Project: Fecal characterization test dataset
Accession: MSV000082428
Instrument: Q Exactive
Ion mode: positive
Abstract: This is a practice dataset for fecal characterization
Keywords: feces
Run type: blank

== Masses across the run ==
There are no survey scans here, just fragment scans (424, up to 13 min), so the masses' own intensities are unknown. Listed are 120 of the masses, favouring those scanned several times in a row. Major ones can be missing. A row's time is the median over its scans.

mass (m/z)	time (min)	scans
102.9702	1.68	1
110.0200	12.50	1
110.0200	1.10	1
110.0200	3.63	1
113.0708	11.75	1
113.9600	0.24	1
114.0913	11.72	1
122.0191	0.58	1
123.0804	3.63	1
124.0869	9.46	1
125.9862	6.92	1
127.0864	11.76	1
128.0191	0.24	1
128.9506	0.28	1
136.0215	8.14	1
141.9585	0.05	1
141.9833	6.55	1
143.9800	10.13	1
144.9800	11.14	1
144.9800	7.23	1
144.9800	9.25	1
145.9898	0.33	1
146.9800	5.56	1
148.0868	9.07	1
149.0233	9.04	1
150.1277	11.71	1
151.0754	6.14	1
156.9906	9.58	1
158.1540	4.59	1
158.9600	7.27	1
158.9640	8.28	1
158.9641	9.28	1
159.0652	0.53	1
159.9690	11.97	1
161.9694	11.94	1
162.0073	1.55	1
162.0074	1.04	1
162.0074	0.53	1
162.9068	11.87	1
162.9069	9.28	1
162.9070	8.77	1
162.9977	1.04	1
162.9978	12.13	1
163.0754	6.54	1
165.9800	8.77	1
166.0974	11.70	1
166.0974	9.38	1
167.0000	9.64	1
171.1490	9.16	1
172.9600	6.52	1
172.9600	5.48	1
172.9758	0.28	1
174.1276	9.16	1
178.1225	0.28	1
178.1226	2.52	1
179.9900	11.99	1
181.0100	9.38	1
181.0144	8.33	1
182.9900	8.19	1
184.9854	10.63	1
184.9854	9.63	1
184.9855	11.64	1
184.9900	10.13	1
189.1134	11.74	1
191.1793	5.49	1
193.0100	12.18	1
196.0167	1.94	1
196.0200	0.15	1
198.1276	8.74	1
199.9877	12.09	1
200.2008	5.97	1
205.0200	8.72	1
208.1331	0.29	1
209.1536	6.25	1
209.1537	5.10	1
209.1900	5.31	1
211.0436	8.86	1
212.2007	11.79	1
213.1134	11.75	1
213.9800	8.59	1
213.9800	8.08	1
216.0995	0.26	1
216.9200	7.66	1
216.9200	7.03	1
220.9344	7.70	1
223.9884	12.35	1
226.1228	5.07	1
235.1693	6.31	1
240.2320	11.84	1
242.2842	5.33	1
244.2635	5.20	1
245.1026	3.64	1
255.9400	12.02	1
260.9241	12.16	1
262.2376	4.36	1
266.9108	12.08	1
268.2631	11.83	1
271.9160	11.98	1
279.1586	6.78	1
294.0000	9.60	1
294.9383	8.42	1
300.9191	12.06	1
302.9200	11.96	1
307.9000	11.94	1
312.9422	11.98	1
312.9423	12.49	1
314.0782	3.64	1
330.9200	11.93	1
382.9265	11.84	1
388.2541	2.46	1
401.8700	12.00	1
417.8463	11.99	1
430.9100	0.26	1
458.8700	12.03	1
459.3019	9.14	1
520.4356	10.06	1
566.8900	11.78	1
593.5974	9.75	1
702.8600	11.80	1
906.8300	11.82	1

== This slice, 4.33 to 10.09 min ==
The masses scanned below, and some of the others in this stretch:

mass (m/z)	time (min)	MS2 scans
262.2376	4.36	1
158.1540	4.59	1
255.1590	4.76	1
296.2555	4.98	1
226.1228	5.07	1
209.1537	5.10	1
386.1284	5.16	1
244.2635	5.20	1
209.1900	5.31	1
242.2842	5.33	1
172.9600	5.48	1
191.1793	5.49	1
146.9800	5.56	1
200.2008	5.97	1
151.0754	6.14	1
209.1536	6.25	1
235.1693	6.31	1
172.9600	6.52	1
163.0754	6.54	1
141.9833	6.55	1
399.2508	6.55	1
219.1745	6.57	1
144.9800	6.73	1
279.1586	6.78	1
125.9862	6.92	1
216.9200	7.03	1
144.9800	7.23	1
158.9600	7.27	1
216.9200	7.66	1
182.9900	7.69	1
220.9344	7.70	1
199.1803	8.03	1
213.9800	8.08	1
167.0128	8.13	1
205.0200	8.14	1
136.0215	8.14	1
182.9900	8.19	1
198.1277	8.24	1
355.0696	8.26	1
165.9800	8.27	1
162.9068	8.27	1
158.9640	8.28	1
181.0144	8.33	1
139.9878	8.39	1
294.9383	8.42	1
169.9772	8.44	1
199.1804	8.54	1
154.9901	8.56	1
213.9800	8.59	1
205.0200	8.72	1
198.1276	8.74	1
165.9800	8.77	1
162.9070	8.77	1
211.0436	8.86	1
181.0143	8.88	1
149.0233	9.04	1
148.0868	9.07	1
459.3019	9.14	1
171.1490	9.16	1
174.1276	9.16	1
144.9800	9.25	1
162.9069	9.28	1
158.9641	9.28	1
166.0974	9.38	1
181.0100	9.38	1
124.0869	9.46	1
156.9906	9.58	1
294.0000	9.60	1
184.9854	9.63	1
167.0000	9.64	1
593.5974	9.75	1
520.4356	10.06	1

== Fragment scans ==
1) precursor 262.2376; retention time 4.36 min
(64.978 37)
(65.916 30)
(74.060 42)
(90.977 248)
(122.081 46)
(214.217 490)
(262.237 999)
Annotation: The ion is C14H32NO3+. Confidence 0.94.
Ranked candidates for C14H32NO3 [M]+: CCCCCCCCCC[N+](O)(CCO)CCO (in silico) 15%; none of these 85%

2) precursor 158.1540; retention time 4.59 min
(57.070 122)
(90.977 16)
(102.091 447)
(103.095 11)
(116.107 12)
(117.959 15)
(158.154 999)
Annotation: Fragment formulas: 102.091 C5H12NO+, 57.070 C4H9+. Likely formula C9H19NO ([M+H]+, ion C9H20NO+). Confidence 0.98.

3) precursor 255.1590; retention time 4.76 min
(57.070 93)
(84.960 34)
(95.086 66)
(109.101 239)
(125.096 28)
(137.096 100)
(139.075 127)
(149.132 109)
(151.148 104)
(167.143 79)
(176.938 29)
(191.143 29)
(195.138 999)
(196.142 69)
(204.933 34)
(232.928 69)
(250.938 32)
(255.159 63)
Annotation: Likely formula C14H22O4 ([M+H]+, ion C14H23O4+). Confidence 0.90.

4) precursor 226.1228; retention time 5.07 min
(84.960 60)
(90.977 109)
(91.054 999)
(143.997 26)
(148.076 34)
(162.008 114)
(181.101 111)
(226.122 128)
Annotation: The ion is C15H16NO+. Confidence 1.00.

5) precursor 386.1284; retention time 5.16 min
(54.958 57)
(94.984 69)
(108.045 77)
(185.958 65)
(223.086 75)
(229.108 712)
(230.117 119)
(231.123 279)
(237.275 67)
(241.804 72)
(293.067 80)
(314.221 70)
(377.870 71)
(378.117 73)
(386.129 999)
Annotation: Fragment formulas: 293.067 C15H9N4O3+, 231.123 C12H15N4O+, 229.108 C12H13N4O+, 108.045 C6H6NO+. Likely formula C18H19N5O3S ([M+H]+, ion C18H20N5O3S+). Confidence 0.92.
Ranked candidates for C18H19N5O3S [M+H]+: Nc1ccc(S(=O)(=O)Nc2nc3ccccc3nc2N2CCOCC2)cc1 11%; none of these 89%

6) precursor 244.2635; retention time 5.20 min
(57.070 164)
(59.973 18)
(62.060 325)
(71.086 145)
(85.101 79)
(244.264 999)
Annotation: Likely formula C15H33NO ([M+H]+, ion C15H34NO+). Confidence 0.99.
Ranked candidates for C15H33NO [M+H]+: 2-(tridecan-2-ylamino)ethanol, CCCCCCCCCCCC(C)NCCO 16%; none of these 84%

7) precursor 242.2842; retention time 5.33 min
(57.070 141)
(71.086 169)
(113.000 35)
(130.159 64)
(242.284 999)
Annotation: The ion is C16H36N+. Confidence 1.00.

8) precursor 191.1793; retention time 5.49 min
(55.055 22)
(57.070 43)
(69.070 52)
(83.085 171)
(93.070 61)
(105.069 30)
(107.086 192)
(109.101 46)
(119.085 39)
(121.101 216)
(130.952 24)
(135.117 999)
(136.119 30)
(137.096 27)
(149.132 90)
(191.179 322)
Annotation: Assigned ions: 149.132 C11H17+, 135.117 C10H15+, 121.101 C9H13+, 107.086 C8H11+, 93.070 C7H9+, 83.085 C6H11+. The ion is C14H23+. Confidence 1.00.

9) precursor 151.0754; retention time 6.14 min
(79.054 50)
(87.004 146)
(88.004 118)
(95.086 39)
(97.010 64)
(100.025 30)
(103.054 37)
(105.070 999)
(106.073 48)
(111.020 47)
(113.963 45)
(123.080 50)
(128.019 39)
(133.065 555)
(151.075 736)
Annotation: Fragment formulas: 133.065 C9H9O+, 105.070 C8H9+. Likely formula C9H10O2 ([M+H]+, ion C9H11O2+). Confidence 0.99.

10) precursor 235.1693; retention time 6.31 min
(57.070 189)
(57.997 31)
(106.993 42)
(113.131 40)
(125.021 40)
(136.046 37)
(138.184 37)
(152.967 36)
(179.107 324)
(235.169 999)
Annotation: Likely formula C15H22O2 ([M+H]+, ion C15H23O2+). Confidence 0.95.
Ranked candidates for C15H22O2 [M+H]+: 3,5-Ditert-butyl-4-hydroxybenzaldehyde, CC(C)(C)c1cc(C=O)cc(C(C)(C)C)c1O 45%; 3,5-Di-tert-butylsalicylaldehyde, CC(C)(C)c1cc(C=O)c(O)c(C(C)(C)C)c1 7%; butan-2-yl 4-tert-butylbenzoate, CCC(C)OC(=O)c1ccc(C(C)(C)C)cc1 4%; none of these 44%

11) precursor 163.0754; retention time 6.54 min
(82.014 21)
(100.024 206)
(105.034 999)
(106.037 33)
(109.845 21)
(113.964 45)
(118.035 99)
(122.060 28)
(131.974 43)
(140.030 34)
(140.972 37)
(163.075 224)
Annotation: The ion is C10H11O2+. Confidence 1.00.
Ranked candidates for C10H10O2 [M+H]+: Benzoylacetone, CC(=O)CC(=O)c1ccccc1 41%; Allyl benzoate, C=CCOC(=O)c1ccccc1 10%; none of these 49%

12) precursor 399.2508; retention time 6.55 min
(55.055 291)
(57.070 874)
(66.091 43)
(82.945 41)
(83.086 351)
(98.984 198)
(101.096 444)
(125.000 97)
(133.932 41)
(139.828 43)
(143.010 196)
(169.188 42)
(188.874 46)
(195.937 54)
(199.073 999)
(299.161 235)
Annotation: C18H39O7P, seen as [M+H]+; assigned to Tri(butoxyethyl)phosphate, CCCCOCCOP(=O)(OCCOCCCC)OCCOCCCC. Confidence 0.97.
Ranked candidates for C18H39O7P [M+H]+: Tri(butoxyethyl)phosphate, CCCCOCCOP(=O)(OCCOCCCC)OCCOCCCC 97%; none of these 3%

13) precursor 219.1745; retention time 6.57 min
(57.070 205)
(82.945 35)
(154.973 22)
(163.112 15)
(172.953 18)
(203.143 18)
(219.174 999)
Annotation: Likely formula C15H22O ([M+H]+, ion C15H23O+). Confidence 0.94.
Ranked candidates: 3,5-Di-tert-butylbenzaldehyde, CC(C)(C)c1cc(C=O)cc(C(C)(C)C)c1 as [M+H]+ 37%; 3,5-Di-tert-butyl-4-hydroxybenzyl alcohol, CC(C)(C)c1cc(CO)cc(C(C)(C)C)c1O as [M+H-H2O]+ 5%; none of these 58%

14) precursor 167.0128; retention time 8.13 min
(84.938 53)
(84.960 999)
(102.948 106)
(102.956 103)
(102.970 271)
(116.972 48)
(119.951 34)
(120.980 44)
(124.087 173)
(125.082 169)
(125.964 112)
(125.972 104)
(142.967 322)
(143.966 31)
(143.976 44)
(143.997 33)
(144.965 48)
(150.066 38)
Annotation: Likely inorganic or metal-containing ion. Confidence 0.80.

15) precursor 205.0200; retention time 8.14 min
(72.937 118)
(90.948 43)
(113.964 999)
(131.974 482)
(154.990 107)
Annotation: Likely inorganic or metal-containing ion. Confidence 0.80.

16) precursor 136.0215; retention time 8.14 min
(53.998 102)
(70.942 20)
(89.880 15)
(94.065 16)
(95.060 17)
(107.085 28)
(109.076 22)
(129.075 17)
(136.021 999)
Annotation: No confident match or formula.

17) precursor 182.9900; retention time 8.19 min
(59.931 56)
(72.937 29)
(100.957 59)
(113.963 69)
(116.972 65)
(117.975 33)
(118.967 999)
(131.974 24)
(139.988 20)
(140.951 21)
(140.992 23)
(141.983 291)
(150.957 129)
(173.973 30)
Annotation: Likely inorganic or metal-containing ion. Confidence 0.80.

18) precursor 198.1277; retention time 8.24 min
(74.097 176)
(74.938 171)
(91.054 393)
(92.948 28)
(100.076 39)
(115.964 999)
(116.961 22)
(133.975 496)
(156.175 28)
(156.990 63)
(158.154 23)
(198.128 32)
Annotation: The ion is C14H16N+. Much of the strong signal is not assigned to this ion.

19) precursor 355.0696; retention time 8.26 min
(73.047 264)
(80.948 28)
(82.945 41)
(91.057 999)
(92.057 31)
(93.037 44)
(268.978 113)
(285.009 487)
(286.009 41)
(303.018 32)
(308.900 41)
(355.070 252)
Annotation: Likely siloxane background ion. Confidence 0.95.

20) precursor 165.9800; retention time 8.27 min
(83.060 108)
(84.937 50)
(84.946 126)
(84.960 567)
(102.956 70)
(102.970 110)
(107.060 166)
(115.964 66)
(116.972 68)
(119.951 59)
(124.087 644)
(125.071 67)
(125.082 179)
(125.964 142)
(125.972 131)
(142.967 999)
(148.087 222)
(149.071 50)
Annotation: Unassigned.

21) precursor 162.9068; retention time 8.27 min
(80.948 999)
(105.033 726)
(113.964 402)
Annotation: Likely inorganic or metal-containing ion. Confidence 0.80.

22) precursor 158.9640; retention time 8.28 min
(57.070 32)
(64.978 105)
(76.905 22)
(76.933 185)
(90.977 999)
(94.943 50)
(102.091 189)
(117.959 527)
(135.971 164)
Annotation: Likely salt cluster ion. Confidence 0.80.

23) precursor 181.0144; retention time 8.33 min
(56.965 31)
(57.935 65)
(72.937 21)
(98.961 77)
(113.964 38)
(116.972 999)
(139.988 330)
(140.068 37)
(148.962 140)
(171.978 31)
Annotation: Likely inorganic or metal-containing ion. Confidence 0.80.

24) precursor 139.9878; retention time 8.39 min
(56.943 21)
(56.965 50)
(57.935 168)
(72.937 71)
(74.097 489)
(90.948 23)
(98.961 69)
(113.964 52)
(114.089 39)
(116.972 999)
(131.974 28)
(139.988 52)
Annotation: Likely inorganic or metal-containing ion. A better scan would help confirm this. Confidence 0.78.

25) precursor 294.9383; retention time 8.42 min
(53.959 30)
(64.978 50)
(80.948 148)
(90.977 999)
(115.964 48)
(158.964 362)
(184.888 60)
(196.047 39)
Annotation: Likely salt cluster ion. Confidence 0.80.

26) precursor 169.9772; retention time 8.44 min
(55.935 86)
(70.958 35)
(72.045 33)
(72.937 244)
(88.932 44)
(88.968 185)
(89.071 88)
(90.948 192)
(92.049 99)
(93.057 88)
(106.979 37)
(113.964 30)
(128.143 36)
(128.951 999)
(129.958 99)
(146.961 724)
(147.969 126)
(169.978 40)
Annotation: Likely inorganic or metal-containing ion. Confidence 0.80.

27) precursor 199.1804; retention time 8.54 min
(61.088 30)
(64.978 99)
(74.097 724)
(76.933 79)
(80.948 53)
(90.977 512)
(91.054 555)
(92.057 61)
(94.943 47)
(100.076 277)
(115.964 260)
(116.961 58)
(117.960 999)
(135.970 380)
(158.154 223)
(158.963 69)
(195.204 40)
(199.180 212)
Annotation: Peaks explained: 158.154 C9H20NO+, 100.076 C5H10NO+, 91.054 C7H7+, 74.097 C4H12N+. Ion formula probably C11H23N2O+. Much of the strong signal is not assigned to this ion.

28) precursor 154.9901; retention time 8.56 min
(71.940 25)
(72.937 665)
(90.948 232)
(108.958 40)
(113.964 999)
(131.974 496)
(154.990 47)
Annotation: Likely inorganic or metal-containing ion. Confidence 0.80.

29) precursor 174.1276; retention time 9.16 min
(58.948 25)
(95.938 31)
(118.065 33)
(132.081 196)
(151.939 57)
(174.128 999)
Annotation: Fragments: 132.081 C9H10N+, 118.065 C8H8N+. Likely formula C12H15N ([M+H]+, ion C12H16N+). Confidence 0.96.

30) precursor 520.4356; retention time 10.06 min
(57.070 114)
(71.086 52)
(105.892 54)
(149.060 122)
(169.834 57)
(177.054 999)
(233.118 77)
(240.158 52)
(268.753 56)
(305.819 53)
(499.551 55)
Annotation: Likely formula C32H54O4 ([M+NH4]+, ion C32H58NO4+). Confidence 0.98.

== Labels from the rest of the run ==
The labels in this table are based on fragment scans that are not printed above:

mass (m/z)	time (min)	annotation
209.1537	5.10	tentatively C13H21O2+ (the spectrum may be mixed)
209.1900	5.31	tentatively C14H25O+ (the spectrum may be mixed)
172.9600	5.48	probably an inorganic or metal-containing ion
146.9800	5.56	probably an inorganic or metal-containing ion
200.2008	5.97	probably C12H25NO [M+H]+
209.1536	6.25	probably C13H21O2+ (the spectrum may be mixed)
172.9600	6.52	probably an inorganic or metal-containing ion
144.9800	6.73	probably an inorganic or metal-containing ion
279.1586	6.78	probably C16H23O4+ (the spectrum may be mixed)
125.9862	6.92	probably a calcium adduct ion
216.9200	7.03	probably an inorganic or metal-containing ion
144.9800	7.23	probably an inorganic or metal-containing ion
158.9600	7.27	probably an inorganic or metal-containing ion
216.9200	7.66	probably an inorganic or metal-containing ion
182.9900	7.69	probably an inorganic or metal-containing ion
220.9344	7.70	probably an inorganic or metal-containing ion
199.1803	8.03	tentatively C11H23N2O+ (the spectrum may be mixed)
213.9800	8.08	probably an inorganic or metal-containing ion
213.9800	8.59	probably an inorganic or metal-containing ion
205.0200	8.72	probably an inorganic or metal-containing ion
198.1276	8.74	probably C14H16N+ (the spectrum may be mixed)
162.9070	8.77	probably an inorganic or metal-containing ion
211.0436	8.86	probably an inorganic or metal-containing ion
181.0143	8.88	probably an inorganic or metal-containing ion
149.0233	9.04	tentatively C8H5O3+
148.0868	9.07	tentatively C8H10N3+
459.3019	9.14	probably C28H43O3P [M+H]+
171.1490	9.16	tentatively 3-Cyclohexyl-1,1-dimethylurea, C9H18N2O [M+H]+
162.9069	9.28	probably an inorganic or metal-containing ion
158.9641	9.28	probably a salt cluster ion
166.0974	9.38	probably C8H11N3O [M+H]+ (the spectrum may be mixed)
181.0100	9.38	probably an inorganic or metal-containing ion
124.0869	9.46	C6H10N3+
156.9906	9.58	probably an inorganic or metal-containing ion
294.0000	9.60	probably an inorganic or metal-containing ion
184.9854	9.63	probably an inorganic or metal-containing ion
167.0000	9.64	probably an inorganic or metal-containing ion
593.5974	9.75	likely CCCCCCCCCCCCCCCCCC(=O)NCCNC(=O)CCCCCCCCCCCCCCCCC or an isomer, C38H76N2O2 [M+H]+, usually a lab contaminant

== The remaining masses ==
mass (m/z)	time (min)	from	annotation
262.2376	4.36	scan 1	C14H32NO3+
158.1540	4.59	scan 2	probably C9H19NO [M+H]+
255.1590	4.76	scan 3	probably C14H22O4 [M+H]+
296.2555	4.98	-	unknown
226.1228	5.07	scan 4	C15H16NO+
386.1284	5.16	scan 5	probably C18H19N5O3S [M+H]+
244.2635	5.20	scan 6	probably C15H33NO [M+H]+
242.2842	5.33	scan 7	C16H36N+
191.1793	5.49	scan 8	C14H23+
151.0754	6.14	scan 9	probably C9H10O2 [M+H]+
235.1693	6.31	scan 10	probably C15H22O2 [M+H]+
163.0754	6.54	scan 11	C10H11O2+
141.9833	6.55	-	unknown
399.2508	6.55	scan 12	Tri(butoxyethyl)phosphate, C18H39O7P [M+H]+, usually a lab contaminant
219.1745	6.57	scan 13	probably C15H22O [M+H]+
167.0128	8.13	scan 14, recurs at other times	probably an inorganic or metal-containing ion (perhaps background, or a peak's tail)
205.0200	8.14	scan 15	probably an inorganic or metal-containing ion
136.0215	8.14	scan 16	unknown
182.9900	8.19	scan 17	probably an inorganic or metal-containing ion
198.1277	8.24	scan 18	probably C14H16N+ (the spectrum may be mixed)
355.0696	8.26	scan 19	probably a siloxane background ion
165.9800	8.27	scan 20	unknown
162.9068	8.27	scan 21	probably an inorganic or metal-containing ion
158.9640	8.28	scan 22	probably a salt cluster ion
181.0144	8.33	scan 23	probably an inorganic or metal-containing ion
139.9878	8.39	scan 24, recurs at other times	probably an inorganic or metal-containing ion (perhaps background, or a peak's tail)
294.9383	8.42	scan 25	probably a salt cluster ion
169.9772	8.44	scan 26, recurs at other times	probably an inorganic or metal-containing ion (perhaps background, or a peak's tail)
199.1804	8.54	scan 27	tentatively C11H23N2O+ (the spectrum may be mixed)
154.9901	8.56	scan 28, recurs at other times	probably an inorganic or metal-containing ion (perhaps background, or a peak's tail)
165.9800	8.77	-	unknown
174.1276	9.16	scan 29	probably C12H15N [M+H]+
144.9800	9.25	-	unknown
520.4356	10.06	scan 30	probably C32H54O4 [M+NH4]+